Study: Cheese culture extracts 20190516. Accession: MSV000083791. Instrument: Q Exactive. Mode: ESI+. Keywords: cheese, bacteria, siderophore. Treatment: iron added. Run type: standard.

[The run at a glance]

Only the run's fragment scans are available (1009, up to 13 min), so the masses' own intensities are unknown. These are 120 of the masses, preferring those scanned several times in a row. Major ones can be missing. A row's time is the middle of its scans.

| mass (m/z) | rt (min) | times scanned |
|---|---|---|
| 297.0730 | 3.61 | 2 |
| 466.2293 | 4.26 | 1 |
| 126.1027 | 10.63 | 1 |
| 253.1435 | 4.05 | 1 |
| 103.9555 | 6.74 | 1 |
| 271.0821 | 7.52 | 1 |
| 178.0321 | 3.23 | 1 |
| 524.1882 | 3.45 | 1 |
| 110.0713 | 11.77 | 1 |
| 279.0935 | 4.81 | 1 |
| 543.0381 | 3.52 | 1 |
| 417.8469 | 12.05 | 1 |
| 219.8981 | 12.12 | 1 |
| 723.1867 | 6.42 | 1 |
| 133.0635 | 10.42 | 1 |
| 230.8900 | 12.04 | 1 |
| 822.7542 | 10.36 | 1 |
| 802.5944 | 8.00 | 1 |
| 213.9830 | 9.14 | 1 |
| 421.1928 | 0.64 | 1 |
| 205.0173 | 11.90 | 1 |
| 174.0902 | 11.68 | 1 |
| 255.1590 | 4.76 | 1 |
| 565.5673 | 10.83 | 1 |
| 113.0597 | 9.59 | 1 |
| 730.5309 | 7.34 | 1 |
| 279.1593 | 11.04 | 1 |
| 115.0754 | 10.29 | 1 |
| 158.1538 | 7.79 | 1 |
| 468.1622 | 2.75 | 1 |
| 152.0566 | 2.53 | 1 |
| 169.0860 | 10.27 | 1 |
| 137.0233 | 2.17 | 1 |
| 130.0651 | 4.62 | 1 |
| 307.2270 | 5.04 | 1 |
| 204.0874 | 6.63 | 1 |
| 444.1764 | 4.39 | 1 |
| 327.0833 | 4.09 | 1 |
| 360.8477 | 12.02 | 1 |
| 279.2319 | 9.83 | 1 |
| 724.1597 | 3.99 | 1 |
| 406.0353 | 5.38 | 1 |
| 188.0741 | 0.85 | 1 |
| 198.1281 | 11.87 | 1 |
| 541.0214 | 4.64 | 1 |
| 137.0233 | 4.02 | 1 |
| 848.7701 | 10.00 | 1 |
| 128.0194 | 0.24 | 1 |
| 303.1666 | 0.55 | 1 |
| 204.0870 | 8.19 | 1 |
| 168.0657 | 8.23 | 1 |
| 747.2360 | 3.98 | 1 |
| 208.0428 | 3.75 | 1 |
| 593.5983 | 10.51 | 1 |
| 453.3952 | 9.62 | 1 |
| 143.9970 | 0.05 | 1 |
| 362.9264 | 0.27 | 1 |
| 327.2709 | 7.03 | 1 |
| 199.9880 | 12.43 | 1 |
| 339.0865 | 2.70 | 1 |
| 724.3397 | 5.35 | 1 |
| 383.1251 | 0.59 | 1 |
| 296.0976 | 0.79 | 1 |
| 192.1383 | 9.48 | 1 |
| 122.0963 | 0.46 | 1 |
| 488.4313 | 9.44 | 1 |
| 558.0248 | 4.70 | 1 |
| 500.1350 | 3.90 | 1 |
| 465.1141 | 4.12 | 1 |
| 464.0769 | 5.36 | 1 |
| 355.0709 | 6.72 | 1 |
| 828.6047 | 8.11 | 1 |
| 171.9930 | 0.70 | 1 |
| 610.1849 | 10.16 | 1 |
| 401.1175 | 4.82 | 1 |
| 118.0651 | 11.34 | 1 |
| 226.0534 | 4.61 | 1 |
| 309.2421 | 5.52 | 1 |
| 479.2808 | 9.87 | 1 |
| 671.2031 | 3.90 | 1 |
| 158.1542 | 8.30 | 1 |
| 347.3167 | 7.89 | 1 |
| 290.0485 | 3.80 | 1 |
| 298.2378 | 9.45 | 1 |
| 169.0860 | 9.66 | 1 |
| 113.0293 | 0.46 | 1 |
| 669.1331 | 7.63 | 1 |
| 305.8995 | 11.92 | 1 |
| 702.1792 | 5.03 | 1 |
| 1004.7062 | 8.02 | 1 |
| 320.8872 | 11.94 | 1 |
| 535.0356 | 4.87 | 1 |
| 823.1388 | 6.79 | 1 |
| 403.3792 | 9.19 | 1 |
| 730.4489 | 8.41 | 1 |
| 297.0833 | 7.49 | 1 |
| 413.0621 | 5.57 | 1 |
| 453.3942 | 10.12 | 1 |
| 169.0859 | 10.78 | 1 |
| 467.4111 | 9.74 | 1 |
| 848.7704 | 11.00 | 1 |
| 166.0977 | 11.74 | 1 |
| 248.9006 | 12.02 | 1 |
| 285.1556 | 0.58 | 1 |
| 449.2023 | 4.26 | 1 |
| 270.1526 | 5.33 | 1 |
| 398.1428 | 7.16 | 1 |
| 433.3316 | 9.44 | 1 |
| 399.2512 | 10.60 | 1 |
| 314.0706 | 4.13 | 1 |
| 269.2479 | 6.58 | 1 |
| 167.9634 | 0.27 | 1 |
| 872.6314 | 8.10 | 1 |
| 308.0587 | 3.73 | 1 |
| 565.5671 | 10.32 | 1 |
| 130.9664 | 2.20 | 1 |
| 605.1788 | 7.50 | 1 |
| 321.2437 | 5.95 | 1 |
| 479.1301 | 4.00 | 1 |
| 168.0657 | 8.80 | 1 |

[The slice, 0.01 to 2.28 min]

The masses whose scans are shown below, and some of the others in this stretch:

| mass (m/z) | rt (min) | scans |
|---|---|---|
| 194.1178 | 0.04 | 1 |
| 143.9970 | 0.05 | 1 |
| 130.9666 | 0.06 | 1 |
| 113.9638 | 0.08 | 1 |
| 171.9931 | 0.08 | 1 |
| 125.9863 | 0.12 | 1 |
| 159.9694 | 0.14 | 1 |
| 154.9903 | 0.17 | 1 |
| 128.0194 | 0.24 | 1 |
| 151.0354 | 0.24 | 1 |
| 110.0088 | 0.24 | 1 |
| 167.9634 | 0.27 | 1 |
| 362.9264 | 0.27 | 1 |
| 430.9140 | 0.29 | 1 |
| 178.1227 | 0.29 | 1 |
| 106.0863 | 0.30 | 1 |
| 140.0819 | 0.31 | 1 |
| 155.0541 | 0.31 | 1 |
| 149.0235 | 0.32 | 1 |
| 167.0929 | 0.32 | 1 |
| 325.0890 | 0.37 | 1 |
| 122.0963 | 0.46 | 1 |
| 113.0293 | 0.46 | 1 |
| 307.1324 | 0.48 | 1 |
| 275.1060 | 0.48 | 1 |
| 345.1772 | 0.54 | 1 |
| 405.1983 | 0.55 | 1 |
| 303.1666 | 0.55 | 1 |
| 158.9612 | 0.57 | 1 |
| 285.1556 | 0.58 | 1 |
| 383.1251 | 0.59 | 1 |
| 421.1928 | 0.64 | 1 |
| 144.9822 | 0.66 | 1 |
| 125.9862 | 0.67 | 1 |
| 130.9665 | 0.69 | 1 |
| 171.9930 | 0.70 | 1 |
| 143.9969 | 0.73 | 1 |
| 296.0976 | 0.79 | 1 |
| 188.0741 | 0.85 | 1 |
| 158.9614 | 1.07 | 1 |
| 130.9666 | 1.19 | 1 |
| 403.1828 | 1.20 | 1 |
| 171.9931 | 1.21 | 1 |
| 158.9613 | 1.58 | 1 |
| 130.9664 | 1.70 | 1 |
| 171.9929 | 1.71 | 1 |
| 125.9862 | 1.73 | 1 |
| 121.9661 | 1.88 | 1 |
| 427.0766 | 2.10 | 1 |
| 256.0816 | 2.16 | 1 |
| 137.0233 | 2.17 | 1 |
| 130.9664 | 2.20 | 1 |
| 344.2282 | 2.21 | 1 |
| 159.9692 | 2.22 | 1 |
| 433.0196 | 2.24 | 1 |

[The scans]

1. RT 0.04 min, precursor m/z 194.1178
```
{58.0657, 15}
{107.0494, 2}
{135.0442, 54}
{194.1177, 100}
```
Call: Neutral losses: C3H9N to 135.0442. Likely formula C11H16NO2 ([M]+, ion C11H16NO2+). Estimated probability 0.88.
Chance of each structure for C11H16NO2 [M]+:
0.56 (4-carboxyphenyl)methyl-trimethylazanium, C[N+](C)(C)Cc1ccc(C(=O)O)cc1
0.06 (3-carboxyphenyl)methyl-trimethylazanium, C[N+](C)(C)Cc1cccc(C(=O)O)c1
0.38 none of these

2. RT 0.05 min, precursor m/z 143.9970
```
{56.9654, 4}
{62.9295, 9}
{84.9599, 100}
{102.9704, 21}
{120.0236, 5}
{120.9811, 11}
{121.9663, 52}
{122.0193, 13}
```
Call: Likely inorganic or metal-containing ion. Estimated probability 0.80.

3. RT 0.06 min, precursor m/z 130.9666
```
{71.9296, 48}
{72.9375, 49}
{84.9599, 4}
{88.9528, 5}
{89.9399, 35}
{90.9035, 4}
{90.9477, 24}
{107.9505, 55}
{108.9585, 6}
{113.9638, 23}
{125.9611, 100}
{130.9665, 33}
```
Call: Likely inorganic or metal-containing ion. Estimated probability 0.80.

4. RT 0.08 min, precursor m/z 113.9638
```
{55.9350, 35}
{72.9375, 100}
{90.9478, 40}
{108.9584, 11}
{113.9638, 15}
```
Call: Likely inorganic or metal-containing ion. Estimated probability 0.80.

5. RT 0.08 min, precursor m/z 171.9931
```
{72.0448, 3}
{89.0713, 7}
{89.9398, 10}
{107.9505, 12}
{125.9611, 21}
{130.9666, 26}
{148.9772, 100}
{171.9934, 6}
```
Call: Likely inorganic or metal-containing ion. Estimated probability 0.80.

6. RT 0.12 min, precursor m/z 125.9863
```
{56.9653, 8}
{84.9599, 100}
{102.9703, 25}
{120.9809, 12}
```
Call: Reads as calcium adduct ion (CaC3H4NO2+). Estimated probability 0.65.

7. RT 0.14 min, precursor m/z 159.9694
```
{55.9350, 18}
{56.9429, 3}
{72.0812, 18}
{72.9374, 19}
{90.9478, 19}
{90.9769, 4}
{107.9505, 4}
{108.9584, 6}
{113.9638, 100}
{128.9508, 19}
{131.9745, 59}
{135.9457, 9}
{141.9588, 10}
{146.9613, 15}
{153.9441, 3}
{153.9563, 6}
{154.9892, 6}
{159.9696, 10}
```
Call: Likely inorganic or metal-containing ion. Estimated probability 0.80.

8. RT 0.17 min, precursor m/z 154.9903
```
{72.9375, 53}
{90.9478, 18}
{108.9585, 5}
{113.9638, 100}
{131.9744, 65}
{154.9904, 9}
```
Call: Likely inorganic or metal-containing ion. Estimated probability 0.80.

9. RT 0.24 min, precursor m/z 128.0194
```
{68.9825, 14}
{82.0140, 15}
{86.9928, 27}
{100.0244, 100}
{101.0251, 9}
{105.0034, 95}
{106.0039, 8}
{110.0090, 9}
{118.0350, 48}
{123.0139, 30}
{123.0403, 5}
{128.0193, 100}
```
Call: Reads as magnesium adduct ion (MgC3H6NO3+). Estimated probability 0.73.

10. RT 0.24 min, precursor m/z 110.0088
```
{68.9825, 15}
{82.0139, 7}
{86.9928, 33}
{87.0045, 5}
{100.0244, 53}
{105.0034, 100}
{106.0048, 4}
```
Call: Reads as magnesium adduct ion (MgC3H4NO2+). Estimated probability 0.96.

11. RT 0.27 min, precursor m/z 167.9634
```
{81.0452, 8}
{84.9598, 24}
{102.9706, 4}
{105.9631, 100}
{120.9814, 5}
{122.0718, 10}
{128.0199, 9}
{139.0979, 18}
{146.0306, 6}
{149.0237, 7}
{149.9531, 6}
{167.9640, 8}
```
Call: Likely inorganic or metal-containing ion. Estimated probability 0.80.

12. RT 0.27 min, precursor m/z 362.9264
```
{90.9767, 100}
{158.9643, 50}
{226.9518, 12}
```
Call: Likely salt cluster ion. Estimated probability 0.94.

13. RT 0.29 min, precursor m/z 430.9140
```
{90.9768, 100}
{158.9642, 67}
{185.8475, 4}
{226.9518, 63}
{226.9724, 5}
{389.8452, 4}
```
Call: Likely salt cluster ion. Estimated probability 0.84.

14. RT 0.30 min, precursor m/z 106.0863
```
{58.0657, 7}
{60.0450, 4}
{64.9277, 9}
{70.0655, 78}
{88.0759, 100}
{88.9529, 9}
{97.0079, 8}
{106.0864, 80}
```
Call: Neutral losses: H2O to 88.0759, 2 H2O to 70.0655. [M+H]+ of C4H11NO2; probably Diethanolamine, OCCNCCO or a near isomer. Estimated probability 0.82. Class: Organonitrogen compounds.
Chance of each structure for C4H11NO2 [M+H]+:
0.43 Diethanolamine, OCCNCCO
0.57 none of these

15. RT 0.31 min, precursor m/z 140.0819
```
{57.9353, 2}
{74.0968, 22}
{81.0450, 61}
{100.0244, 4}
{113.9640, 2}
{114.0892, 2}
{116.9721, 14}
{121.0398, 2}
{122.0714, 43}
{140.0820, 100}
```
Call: Neutral losses: H2O to 122.0714. Tentative composition C6H10N3O+. This ion alone may not settle the call. Estimated probability 0.89.

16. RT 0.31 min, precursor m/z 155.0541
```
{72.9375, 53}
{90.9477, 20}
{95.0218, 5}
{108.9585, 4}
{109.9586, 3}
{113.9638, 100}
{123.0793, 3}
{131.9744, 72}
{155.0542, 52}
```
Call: Likely inorganic or metal-containing ion. Estimated probability 0.80.

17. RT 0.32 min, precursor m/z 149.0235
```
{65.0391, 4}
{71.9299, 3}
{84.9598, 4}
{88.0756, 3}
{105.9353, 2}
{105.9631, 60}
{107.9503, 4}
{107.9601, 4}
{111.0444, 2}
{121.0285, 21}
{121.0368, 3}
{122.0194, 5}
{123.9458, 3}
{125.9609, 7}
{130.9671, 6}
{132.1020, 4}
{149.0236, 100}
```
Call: Neutral losses: CO to 121.0285. Tentative composition C8H5O3+.

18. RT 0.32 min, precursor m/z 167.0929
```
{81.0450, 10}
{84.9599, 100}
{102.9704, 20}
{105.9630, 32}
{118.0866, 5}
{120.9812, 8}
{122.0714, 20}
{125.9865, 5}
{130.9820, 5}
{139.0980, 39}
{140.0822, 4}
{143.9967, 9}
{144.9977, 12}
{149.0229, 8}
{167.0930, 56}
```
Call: Neutral losses: CO to 139.0980, CH3NO to 122.0714. Assigned product ions: 139.0980 C6H11N4+, 122.0714 C6H8N3+, 81.0450 C4H5N2+. Tentative composition C7H11N4O+. Much of the strong signal is not assigned to this ion.

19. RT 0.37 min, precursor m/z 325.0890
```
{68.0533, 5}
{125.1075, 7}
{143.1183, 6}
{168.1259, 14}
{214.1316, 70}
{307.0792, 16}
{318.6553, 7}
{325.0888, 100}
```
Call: Neutral losses: H2O to 307.0792. Candidate ion formulas, none certain: C11H21N2O5S2+, score 0.51. Top candidate: [M+H]+ of C11H20N2O5S2. If C11H21N2O5S2+: assigned ions: 307.0792 C11H19N2O4S2+, 143.1183 C7H15N2O+, 125.1075 C7H13N2+. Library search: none.

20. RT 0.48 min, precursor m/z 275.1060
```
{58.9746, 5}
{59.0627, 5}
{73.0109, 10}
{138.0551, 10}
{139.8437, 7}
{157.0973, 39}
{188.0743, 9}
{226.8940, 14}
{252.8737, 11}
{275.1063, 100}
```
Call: Fragments with one fitting formula: 157.0973 C7H13N2O2+, 138.0551 C7H8NO2+. No formula scored well. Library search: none.

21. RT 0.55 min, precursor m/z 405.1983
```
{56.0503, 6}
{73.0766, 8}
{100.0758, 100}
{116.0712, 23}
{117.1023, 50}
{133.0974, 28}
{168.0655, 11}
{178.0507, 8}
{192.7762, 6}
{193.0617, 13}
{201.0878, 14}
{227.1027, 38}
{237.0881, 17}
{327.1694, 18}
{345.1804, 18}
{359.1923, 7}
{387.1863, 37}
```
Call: [M+H]+ of C16H28N4O8; best candidate, uncertain: CC(=O)NCCCNC(=O)CC(O)(CC(=O)NCCCN(O)C(C)=O)C(=O)O. Estimated probability 0.51.
Chance of each structure for C16H28N4O8 [M+H]+:
0.51 CC(=O)NCCCNC(=O)CC(O)(CC(=O)NCCCN(O)C(C)=O)C(=O)O
0.49 none of these

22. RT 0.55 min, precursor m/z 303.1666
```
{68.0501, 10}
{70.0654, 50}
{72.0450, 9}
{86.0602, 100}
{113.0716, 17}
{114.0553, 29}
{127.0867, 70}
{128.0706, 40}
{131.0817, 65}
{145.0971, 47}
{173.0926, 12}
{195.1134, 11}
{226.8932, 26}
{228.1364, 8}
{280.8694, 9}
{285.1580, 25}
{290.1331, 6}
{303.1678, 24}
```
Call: Likely formula C12H22N4O5 ([M+H]+, ion C12H23N4O5+). Estimated probability 0.90.
Chance of each structure for C12H22N4O5 [M+H]+:
0.23 CC(=O)N(O)CCCC(N)C(=O)NC1CCCN(O)C1=O (in silico)
0.77 none of these

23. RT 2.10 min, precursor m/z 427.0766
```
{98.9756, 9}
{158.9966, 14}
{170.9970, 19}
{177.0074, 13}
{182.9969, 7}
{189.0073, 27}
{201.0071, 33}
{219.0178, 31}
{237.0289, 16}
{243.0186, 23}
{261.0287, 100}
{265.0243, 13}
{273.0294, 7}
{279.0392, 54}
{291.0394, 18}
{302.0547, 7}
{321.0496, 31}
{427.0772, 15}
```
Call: Neutral losses: C6H10O5 to 265.0243. Candidate ion formulas, none certain: C16H21NaO10P+, score 0.40. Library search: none.

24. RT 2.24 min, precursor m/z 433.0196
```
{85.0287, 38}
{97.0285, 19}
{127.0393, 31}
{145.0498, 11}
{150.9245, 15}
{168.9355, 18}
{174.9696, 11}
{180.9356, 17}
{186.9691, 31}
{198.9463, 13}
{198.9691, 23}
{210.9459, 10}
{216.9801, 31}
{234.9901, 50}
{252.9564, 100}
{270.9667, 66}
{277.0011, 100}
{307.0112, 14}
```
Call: Neutral losses: C6H10O5 to 270.9667, C6H12O6 to 252.9564. Fragments with one fitting formula: 145.0498 C6H9O4+, 127.0393 C6H7O3+, 97.0285 C5H5O2+, 85.0287 C4H5O2+. Candidate ion formulas, none certain: C14H18KO11S+, score 0.11. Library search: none.

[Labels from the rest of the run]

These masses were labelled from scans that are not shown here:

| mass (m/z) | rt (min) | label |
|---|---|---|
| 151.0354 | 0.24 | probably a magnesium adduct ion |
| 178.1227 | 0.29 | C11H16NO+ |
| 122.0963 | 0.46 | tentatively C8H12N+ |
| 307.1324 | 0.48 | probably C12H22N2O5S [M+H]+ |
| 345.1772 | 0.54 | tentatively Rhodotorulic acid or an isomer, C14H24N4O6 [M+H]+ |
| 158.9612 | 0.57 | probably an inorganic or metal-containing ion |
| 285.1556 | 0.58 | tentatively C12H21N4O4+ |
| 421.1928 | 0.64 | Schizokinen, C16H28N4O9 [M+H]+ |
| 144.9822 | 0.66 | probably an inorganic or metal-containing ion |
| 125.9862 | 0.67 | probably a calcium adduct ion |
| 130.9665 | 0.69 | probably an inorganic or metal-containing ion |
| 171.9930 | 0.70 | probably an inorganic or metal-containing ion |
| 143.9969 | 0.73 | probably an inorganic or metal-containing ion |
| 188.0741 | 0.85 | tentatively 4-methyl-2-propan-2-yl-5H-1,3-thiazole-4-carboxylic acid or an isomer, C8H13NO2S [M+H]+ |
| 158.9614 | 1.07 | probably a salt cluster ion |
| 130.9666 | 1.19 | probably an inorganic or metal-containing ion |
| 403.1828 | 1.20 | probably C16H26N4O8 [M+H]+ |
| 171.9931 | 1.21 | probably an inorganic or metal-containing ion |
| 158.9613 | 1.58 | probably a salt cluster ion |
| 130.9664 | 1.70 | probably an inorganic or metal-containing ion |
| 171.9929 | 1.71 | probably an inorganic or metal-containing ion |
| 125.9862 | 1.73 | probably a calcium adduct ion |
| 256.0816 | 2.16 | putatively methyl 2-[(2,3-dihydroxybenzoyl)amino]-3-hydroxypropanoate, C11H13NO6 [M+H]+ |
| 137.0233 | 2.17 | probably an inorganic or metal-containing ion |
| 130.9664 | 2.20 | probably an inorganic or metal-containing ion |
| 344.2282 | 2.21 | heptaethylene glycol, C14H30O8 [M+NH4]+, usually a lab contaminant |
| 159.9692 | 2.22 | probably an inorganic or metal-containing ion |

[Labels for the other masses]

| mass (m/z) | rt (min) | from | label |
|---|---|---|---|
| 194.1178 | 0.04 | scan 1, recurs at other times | probably C11H16NO2 [M]+ (perhaps background, or a peak's tail) |
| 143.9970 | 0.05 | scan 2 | probably an inorganic or metal-containing ion |
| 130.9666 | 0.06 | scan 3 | probably an inorganic or metal-containing ion |
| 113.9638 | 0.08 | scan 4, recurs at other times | probably an inorganic or metal-containing ion (perhaps background, or a peak's tail) |
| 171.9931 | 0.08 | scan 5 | probably an inorganic or metal-containing ion |
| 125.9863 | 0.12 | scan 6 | probably a calcium adduct ion |
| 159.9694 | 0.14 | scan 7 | probably an inorganic or metal-containing ion |
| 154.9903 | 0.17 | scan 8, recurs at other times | probably an inorganic or metal-containing ion (perhaps background, or a peak's tail) |
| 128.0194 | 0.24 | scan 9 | probably a magnesium adduct ion |
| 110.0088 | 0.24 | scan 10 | probably a magnesium adduct ion |
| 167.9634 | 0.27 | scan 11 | probably an inorganic or metal-containing ion |
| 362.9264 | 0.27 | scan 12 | probably a salt cluster ion |
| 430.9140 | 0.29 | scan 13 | probably a salt cluster ion |
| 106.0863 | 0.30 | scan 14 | likely Diethanolamine or an isomer, C4H11NO2 [M+H]+, usually a lab contaminant |
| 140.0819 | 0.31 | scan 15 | tentatively C6H10N3O+ |
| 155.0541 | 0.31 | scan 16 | probably an inorganic or metal-containing ion |
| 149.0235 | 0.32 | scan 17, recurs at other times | tentatively C8H5O3+ (perhaps background, or a peak's tail) |
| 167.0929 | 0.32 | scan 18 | tentatively C7H11N4O+ (the spectrum may be mixed) |
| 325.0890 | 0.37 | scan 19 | no label |
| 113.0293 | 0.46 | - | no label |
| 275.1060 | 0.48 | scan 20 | no label |
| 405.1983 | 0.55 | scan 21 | tentatively CC(=O)NCCCNC(=O)CC(O)(CC(=O)NCCCN(O)C(C)=O)C(=O)O, C16H28N4O8 [M+H]+ |
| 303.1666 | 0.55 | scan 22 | probably C12H22N4O5 [M+H]+ |
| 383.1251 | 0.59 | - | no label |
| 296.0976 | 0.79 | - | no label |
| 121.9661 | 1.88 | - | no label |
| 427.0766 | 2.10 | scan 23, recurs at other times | no label (perhaps background, or a peak's tail) |
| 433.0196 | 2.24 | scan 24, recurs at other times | no label (perhaps background, or a peak's tail) |